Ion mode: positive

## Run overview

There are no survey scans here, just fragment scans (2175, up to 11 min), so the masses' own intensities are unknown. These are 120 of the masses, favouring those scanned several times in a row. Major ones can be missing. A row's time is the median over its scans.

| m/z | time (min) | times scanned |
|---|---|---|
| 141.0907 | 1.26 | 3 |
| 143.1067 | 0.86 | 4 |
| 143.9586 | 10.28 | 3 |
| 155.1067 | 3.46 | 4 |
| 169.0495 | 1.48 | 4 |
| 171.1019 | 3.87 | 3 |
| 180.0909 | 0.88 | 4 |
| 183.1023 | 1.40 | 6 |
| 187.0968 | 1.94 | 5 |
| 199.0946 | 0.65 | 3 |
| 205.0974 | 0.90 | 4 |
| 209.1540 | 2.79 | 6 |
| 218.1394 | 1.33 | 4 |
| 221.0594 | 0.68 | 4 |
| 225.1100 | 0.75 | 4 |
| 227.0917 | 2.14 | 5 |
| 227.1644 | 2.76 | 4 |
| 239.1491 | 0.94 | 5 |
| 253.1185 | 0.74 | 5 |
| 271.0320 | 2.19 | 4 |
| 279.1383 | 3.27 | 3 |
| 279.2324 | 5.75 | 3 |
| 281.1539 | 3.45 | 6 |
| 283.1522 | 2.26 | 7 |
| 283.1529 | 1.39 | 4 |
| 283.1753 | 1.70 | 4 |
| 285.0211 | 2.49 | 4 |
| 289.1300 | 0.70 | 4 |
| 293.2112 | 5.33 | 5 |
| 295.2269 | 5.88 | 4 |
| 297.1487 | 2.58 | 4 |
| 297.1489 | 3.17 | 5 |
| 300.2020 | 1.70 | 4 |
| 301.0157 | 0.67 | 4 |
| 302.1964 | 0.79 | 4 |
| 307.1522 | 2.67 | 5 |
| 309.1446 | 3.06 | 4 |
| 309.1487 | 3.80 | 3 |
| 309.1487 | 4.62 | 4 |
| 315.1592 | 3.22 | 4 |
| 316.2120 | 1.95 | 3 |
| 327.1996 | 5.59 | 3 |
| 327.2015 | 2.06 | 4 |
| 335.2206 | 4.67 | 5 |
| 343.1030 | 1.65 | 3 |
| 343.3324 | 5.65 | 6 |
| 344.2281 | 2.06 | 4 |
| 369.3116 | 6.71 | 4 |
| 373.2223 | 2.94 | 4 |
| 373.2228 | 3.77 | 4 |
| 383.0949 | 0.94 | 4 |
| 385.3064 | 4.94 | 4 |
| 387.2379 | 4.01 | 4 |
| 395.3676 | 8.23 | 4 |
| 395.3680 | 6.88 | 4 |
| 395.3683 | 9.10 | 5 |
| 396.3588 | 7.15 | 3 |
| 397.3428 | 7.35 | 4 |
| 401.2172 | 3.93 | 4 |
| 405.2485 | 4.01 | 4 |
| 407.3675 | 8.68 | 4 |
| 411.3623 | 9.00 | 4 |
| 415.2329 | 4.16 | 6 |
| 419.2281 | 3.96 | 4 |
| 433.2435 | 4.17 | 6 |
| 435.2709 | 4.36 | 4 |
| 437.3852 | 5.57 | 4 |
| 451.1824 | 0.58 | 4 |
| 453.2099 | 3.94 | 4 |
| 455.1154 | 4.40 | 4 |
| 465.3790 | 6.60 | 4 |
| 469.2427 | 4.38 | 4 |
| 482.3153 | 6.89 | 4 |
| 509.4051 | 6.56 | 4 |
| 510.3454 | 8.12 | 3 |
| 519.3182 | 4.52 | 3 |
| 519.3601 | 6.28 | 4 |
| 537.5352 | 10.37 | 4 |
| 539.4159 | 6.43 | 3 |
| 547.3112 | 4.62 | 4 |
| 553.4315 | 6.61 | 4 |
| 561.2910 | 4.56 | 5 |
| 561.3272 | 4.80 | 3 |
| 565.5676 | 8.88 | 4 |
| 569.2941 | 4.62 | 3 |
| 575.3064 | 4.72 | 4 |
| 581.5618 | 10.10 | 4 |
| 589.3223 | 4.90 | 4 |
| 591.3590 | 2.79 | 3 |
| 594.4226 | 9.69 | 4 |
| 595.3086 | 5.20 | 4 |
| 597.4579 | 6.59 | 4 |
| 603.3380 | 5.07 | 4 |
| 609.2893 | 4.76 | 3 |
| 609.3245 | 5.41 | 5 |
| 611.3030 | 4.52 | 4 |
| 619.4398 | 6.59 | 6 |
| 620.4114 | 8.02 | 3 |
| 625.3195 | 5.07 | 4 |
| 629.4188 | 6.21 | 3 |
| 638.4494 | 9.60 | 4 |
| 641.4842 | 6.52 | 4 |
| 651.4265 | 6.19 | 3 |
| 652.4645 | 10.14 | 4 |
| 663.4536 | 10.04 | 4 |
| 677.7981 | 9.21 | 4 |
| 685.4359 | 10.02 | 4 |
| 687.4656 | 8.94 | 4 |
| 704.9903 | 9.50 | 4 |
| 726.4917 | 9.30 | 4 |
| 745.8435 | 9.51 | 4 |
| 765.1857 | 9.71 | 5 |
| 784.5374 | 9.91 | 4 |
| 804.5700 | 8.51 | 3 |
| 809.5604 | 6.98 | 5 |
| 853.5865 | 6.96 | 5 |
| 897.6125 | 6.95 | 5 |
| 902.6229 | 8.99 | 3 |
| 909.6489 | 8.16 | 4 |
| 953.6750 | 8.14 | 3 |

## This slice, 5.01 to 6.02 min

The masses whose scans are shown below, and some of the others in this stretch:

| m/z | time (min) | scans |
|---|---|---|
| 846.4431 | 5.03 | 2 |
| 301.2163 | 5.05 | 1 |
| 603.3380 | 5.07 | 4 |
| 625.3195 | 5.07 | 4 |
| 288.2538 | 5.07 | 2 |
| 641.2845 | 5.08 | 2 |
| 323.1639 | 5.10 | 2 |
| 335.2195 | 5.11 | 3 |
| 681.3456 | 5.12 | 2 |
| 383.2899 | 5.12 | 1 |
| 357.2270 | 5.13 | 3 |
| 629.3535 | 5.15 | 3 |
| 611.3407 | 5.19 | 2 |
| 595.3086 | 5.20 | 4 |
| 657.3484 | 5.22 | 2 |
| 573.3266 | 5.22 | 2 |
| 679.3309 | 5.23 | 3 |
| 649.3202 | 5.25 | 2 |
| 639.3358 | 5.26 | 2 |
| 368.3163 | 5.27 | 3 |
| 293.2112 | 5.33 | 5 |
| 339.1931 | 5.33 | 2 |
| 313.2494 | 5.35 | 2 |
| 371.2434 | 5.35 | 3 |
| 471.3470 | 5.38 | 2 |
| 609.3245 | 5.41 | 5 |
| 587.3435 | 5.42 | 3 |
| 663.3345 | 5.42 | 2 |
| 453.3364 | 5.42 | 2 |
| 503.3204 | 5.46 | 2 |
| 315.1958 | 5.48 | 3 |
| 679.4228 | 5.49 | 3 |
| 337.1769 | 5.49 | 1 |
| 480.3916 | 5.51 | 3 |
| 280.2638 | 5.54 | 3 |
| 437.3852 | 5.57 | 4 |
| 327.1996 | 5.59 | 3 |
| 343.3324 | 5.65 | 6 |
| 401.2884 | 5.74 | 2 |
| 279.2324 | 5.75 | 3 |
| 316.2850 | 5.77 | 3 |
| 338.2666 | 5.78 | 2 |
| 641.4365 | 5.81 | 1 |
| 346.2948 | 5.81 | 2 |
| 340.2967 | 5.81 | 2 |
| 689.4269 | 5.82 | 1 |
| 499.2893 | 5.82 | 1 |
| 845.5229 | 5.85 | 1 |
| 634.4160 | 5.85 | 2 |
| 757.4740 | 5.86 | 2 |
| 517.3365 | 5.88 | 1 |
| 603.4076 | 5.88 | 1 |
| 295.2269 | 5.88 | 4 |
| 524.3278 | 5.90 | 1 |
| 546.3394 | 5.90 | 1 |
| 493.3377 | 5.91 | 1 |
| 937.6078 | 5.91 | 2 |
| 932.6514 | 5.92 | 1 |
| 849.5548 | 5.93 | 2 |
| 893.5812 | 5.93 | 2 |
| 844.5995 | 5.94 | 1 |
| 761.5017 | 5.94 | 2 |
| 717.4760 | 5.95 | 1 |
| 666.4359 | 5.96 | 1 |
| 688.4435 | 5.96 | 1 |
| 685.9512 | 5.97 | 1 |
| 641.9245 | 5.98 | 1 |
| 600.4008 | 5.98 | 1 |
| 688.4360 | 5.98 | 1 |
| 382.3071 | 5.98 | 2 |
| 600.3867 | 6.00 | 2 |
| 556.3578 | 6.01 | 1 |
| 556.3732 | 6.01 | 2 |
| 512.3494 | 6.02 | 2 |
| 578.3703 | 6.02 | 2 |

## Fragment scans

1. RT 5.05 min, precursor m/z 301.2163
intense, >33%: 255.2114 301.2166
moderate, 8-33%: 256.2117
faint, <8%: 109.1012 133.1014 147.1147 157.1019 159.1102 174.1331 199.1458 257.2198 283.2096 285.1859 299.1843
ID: Composition C20H29O2+; not identified further. Class: Prenol lipids.
Assigned peaks: 301.2166 precursor; 285.1859 C19H25O2+ (loss of CH4); 255.2114 C19H27+ (loss of CH2O2); 157.1019 C12H13+; 109.1012 C8H13+

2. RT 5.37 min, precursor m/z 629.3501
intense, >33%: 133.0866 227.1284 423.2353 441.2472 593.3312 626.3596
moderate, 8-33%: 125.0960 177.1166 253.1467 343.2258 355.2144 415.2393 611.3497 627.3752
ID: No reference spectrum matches. No confident formula. Fragments with one fitting formula: 125.0960 C8H13O+.

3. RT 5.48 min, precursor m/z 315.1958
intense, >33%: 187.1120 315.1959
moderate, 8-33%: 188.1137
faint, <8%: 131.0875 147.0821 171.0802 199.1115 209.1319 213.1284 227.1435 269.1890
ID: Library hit: 1,4a-dimethyl-9-oxo-7-propan-2-yl-3,4,10,10a-tetrahydro-2H-phenanthrene-1-carboxylic acid; C20H26O3; [M+H]+; CC(C)c1ccc2c(c1)C(=O)CC1C(C)(C(=O)O)CCCC21C. No standard was run, so an isomer is possible. (Lipids and lipid-like molecules > Prenol lipids).
Assigned peaks: 315.1959 precursor; 227.1435 C16H19O+ (loss of C4H8O2); 213.1284 C15H17O+; 209.1319 C16H17+; 199.1115 C14H15O+; 187.1120 C13H15O+; 171.0802 C12H11O+

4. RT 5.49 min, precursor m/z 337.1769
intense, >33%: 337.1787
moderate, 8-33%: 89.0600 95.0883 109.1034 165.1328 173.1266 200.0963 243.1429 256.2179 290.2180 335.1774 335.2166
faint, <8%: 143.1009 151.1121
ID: Appears at about the same time as scan 3, and the two masses fit one molecule, C20H26O3, as [M+H]+ there and [M+Na]+ here. So this ion is probably C20H26NaO3+.

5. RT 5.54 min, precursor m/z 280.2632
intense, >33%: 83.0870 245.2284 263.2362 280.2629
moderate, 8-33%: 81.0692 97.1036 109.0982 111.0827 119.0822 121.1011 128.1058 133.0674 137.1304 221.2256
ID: Best ion formula, uncertain: C18H34NO+.

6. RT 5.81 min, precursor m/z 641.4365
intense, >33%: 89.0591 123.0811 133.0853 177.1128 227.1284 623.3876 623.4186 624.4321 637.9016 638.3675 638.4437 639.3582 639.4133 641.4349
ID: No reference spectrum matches. No confident formula. Fragments with one fitting formula: 123.0811 C8H11O+.

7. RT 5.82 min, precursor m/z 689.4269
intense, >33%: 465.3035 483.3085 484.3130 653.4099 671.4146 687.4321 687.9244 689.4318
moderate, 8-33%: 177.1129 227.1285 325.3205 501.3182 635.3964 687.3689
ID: Best ion formula, uncertain: C39H61O10+. A better scan would help confirm this.

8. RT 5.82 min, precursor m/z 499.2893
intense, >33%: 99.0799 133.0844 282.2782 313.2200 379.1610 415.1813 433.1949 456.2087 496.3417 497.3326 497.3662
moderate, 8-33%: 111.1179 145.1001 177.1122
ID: Best ion formula, uncertain: C26H43O9+. A better scan would help confirm this. Some main peaks are unassigned, so the spectrum may be mixed.

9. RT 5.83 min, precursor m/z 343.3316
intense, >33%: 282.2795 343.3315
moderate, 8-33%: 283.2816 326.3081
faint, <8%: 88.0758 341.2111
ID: Composition C20H43N2O2+; not identified further. A better scan would help confirm this.
Assigned peaks: 343.3315 precursor; 282.2795 C18H36NO+ (loss of C2H7NO); 88.0758 C4H10NO+

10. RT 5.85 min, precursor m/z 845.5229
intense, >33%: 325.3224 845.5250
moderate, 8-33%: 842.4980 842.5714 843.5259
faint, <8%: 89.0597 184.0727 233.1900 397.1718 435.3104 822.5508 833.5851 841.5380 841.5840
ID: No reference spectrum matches. No confident formula. Fragments with one fitting formula: 89.0597 C4H9O2+.

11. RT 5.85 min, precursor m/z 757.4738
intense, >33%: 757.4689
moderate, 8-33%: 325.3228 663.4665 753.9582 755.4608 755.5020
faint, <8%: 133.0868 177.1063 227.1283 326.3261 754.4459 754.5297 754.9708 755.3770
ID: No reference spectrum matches. No confident formula.

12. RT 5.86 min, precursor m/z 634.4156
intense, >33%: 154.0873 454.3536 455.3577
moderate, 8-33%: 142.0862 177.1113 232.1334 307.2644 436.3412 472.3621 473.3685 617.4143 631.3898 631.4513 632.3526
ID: Best ion formula, uncertain: C31H57N5NaO7+. This ion alone may not settle the call.
Assigned peaks: 617.4143 C31H56N5NaO6+•; 473.3685 C22H50N4NaO5+; 472.3621 C25H47N5NaO2+; 455.3577 C22H48N4NaO4+; 454.3536 C26H48NO5+; 307.2644 C20H35O2+; 232.1334 C14H18NO2+; 154.0873 C8H12NO2+; 142.0862 C7H12NO2+

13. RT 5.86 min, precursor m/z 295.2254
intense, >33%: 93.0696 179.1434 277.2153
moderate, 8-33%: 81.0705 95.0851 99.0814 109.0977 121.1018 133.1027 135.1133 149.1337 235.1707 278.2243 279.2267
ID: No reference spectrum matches. No confident formula. Mass differences fit H2O to 277.2153. Fragments with one fitting formula: 93.0696 C7H9+.

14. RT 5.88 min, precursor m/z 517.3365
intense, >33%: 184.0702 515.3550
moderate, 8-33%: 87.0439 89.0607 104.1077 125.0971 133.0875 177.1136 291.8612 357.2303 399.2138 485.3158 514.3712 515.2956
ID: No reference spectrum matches. No confident formula. Fragments with one fitting formula: 87.0439 C4H7O2+.

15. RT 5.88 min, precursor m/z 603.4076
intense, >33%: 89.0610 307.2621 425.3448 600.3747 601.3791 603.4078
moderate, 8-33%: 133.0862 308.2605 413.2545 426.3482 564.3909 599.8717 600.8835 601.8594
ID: Best ion formula, uncertain: C30H60NaO10+. This ion alone may not settle the call.

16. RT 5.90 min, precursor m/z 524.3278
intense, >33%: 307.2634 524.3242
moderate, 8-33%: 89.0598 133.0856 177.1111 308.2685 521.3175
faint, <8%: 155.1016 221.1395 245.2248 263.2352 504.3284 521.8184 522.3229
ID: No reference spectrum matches. No confident formula. Fragments with one fitting formula: 89.0598 C4H9O2+.

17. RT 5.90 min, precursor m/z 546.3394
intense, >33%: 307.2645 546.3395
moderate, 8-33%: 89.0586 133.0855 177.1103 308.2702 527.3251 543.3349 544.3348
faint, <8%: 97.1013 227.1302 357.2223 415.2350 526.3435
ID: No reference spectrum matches. No confident formula. Fragments with one fitting formula: 97.1013 C7H13+.

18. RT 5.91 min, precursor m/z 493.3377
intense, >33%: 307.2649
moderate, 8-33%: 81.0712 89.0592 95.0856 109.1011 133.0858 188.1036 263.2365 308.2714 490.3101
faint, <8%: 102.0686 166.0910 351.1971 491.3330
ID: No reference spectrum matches. No confident formula. Fragments with one fitting formula: 109.1011 C8H13+, 95.0856 C7H11+.

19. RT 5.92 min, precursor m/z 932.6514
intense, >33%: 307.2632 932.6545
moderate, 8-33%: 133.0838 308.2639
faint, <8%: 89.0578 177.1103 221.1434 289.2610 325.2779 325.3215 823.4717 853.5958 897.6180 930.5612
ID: Best ion formula, uncertain: C46H94NO17+. This spectrum alone may not be enough to confirm it.

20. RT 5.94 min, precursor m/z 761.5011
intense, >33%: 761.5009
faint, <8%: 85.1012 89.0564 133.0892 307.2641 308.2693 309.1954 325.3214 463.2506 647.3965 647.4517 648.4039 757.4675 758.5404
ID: Best ion formula, uncertain: C38H74NaO13+. This spectrum alone may not be enough to confirm it.

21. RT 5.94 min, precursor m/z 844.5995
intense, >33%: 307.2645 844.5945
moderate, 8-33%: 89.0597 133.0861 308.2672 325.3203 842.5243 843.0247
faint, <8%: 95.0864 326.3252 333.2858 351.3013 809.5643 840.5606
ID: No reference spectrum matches. No confident formula. Fragments with one fitting formula: 89.0597 C4H9O2+.

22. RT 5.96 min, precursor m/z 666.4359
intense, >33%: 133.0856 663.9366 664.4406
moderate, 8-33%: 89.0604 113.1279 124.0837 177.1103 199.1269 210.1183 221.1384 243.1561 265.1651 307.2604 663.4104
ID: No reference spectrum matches. No confident formula.

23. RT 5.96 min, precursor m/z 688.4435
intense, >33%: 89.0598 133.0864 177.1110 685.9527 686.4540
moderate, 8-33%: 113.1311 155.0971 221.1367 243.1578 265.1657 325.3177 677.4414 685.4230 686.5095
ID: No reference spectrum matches. No confident formula. Fragments with one fitting formula: 89.0598 C4H9O2+.

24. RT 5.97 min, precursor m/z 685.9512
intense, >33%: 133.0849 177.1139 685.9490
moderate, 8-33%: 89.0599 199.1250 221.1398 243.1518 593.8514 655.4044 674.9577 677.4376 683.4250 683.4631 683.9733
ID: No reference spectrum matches. No confident formula. Fragments with one fitting formula: 89.0599 C4H9O2+.

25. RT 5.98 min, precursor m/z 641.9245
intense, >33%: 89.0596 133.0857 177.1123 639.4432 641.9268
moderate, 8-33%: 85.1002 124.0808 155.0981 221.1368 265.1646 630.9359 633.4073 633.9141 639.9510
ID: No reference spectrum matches. No confident formula. Fragments with one fitting formula: 89.0596 C4H9O2+.

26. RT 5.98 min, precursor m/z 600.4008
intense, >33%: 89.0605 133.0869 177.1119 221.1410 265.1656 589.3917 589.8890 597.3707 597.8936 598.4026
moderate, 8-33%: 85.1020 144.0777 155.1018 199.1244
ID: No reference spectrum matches. No confident formula.

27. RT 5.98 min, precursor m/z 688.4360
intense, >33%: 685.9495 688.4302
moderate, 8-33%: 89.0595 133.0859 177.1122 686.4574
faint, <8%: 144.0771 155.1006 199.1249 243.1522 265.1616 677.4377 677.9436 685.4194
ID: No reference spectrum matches. No confident formula. Fragments with one fitting formula: 144.0771 C5H10N3O2+, 89.0595 C4H9O2+.

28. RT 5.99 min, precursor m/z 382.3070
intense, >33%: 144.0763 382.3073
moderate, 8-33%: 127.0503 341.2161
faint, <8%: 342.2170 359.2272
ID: Best ion formula, uncertain: C21H40N3O3+. A better scan would help confirm this.
Assigned peaks: 382.3073 precursor; 144.0763 C5H10N3O2+; 127.0503 C5H7N2O2+

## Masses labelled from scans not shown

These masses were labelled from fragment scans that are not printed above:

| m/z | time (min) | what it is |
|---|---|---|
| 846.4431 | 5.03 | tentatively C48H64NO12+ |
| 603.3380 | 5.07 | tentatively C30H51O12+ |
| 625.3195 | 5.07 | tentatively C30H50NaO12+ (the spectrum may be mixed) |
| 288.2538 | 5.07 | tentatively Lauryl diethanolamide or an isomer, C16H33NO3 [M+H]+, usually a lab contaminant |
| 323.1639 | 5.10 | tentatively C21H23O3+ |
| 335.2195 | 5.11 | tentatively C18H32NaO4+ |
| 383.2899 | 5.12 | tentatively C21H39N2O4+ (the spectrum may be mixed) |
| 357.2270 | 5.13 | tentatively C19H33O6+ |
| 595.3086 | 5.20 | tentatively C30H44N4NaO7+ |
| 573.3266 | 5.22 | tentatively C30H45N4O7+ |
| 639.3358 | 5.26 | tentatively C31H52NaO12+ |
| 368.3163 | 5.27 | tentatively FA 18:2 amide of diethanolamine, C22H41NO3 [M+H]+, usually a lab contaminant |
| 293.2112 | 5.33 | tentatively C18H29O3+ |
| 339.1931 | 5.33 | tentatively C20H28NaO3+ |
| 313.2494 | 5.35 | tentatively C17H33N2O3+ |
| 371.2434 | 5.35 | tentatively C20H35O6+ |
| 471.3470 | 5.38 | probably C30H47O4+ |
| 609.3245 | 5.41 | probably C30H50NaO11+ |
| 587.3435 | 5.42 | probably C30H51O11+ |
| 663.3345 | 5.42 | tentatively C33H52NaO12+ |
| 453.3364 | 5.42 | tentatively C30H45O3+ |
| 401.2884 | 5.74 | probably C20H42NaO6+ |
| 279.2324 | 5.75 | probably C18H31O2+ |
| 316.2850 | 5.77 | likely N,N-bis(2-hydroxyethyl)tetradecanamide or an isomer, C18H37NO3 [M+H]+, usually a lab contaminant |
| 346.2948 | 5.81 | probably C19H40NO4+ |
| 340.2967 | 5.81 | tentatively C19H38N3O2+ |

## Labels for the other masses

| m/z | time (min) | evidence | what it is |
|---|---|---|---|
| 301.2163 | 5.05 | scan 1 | C20H29O2+ |
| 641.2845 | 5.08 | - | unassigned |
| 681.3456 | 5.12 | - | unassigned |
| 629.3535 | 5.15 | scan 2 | unassigned |
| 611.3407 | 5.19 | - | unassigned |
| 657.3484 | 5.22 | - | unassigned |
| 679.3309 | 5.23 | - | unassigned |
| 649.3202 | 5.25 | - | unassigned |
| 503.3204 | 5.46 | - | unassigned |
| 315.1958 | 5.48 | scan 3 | putatively 1,4a-dimethyl-9-oxo-7-propan-2-yl-3,4,10,10a-tetrahydro-2H-phenanthrene-1-carboxylic acid, C20H26O3 [M+H]+ |
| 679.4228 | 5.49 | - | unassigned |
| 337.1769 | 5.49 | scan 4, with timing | probably [M+Na]+ of the molecule that gives 315.1958 (C20H26O3) |
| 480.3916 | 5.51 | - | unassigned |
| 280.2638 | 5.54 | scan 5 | tentatively C18H34NO+ |
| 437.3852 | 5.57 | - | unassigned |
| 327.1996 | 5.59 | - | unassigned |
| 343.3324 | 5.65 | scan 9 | probably C20H43N2O2+ |
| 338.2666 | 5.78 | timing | probably [M+Na]+ of the molecule that gives 316.2850 (likely N,N-bis(2-hydroxyethyl)tetradecanamide or an isomer), usually a lab contaminant |
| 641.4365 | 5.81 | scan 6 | unassigned |
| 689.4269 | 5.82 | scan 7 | tentatively C39H61O10+ |
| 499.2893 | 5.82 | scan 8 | tentatively C26H43O9+ (the spectrum may be mixed) |
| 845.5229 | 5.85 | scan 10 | unassigned |
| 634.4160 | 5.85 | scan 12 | tentatively C31H57N5NaO7+ |
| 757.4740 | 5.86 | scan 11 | unassigned |
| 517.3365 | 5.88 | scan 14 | unassigned |
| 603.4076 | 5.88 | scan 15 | tentatively C30H60NaO10+ |
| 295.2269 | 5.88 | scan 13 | unassigned |
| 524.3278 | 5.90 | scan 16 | unassigned |
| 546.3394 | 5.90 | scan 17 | unassigned |
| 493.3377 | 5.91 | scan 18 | unassigned |
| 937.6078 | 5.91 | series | likely a PEG-type polymer or detergent, in a series with steps of C2H4O |
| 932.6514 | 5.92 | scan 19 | tentatively C46H94NO17+ |
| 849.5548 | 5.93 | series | likely a PEG-type polymer or detergent, in a series with steps of C2H4O |
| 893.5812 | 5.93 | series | likely a PEG-type polymer or detergent, in a series with steps of C2H4O |
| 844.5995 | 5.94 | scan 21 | unassigned |
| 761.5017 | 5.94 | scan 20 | tentatively C38H74NaO13+, in a PEG-type series, so probably a contaminant |
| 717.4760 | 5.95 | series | likely a PEG-type polymer or detergent, in a series with steps of C2H4O |
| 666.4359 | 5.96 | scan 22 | unassigned |
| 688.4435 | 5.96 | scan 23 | unassigned |
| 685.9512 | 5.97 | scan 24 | unassigned |
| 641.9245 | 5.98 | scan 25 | unassigned |
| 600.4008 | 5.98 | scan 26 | unassigned |
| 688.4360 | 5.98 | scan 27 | unassigned |
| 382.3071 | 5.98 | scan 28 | tentatively C21H40N3O3+ |
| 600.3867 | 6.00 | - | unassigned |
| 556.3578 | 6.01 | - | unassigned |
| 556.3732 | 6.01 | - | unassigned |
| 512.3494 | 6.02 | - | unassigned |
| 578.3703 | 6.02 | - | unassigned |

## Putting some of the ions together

- At 5.48 min, 2 masses probably come from one molecule, putatively 1,4a-dimethyl-9-oxo-7-propan-2-yl-3,4,10,10a-tetrahydro-2H-phenanthrene-1-carboxylic acid (C20H26O3): 315.1958 [M+H]+ and 337.1769 [M+Na]+.
- At 5.77 min, 2 masses probably come from one molecule, likely N,N-bis(2-hydroxyethyl)tetradecanamide or an isomer (C18H37NO3), usually a lab contaminant: 316.2850 [M+H]+ and 338.2666 [M+Na]+.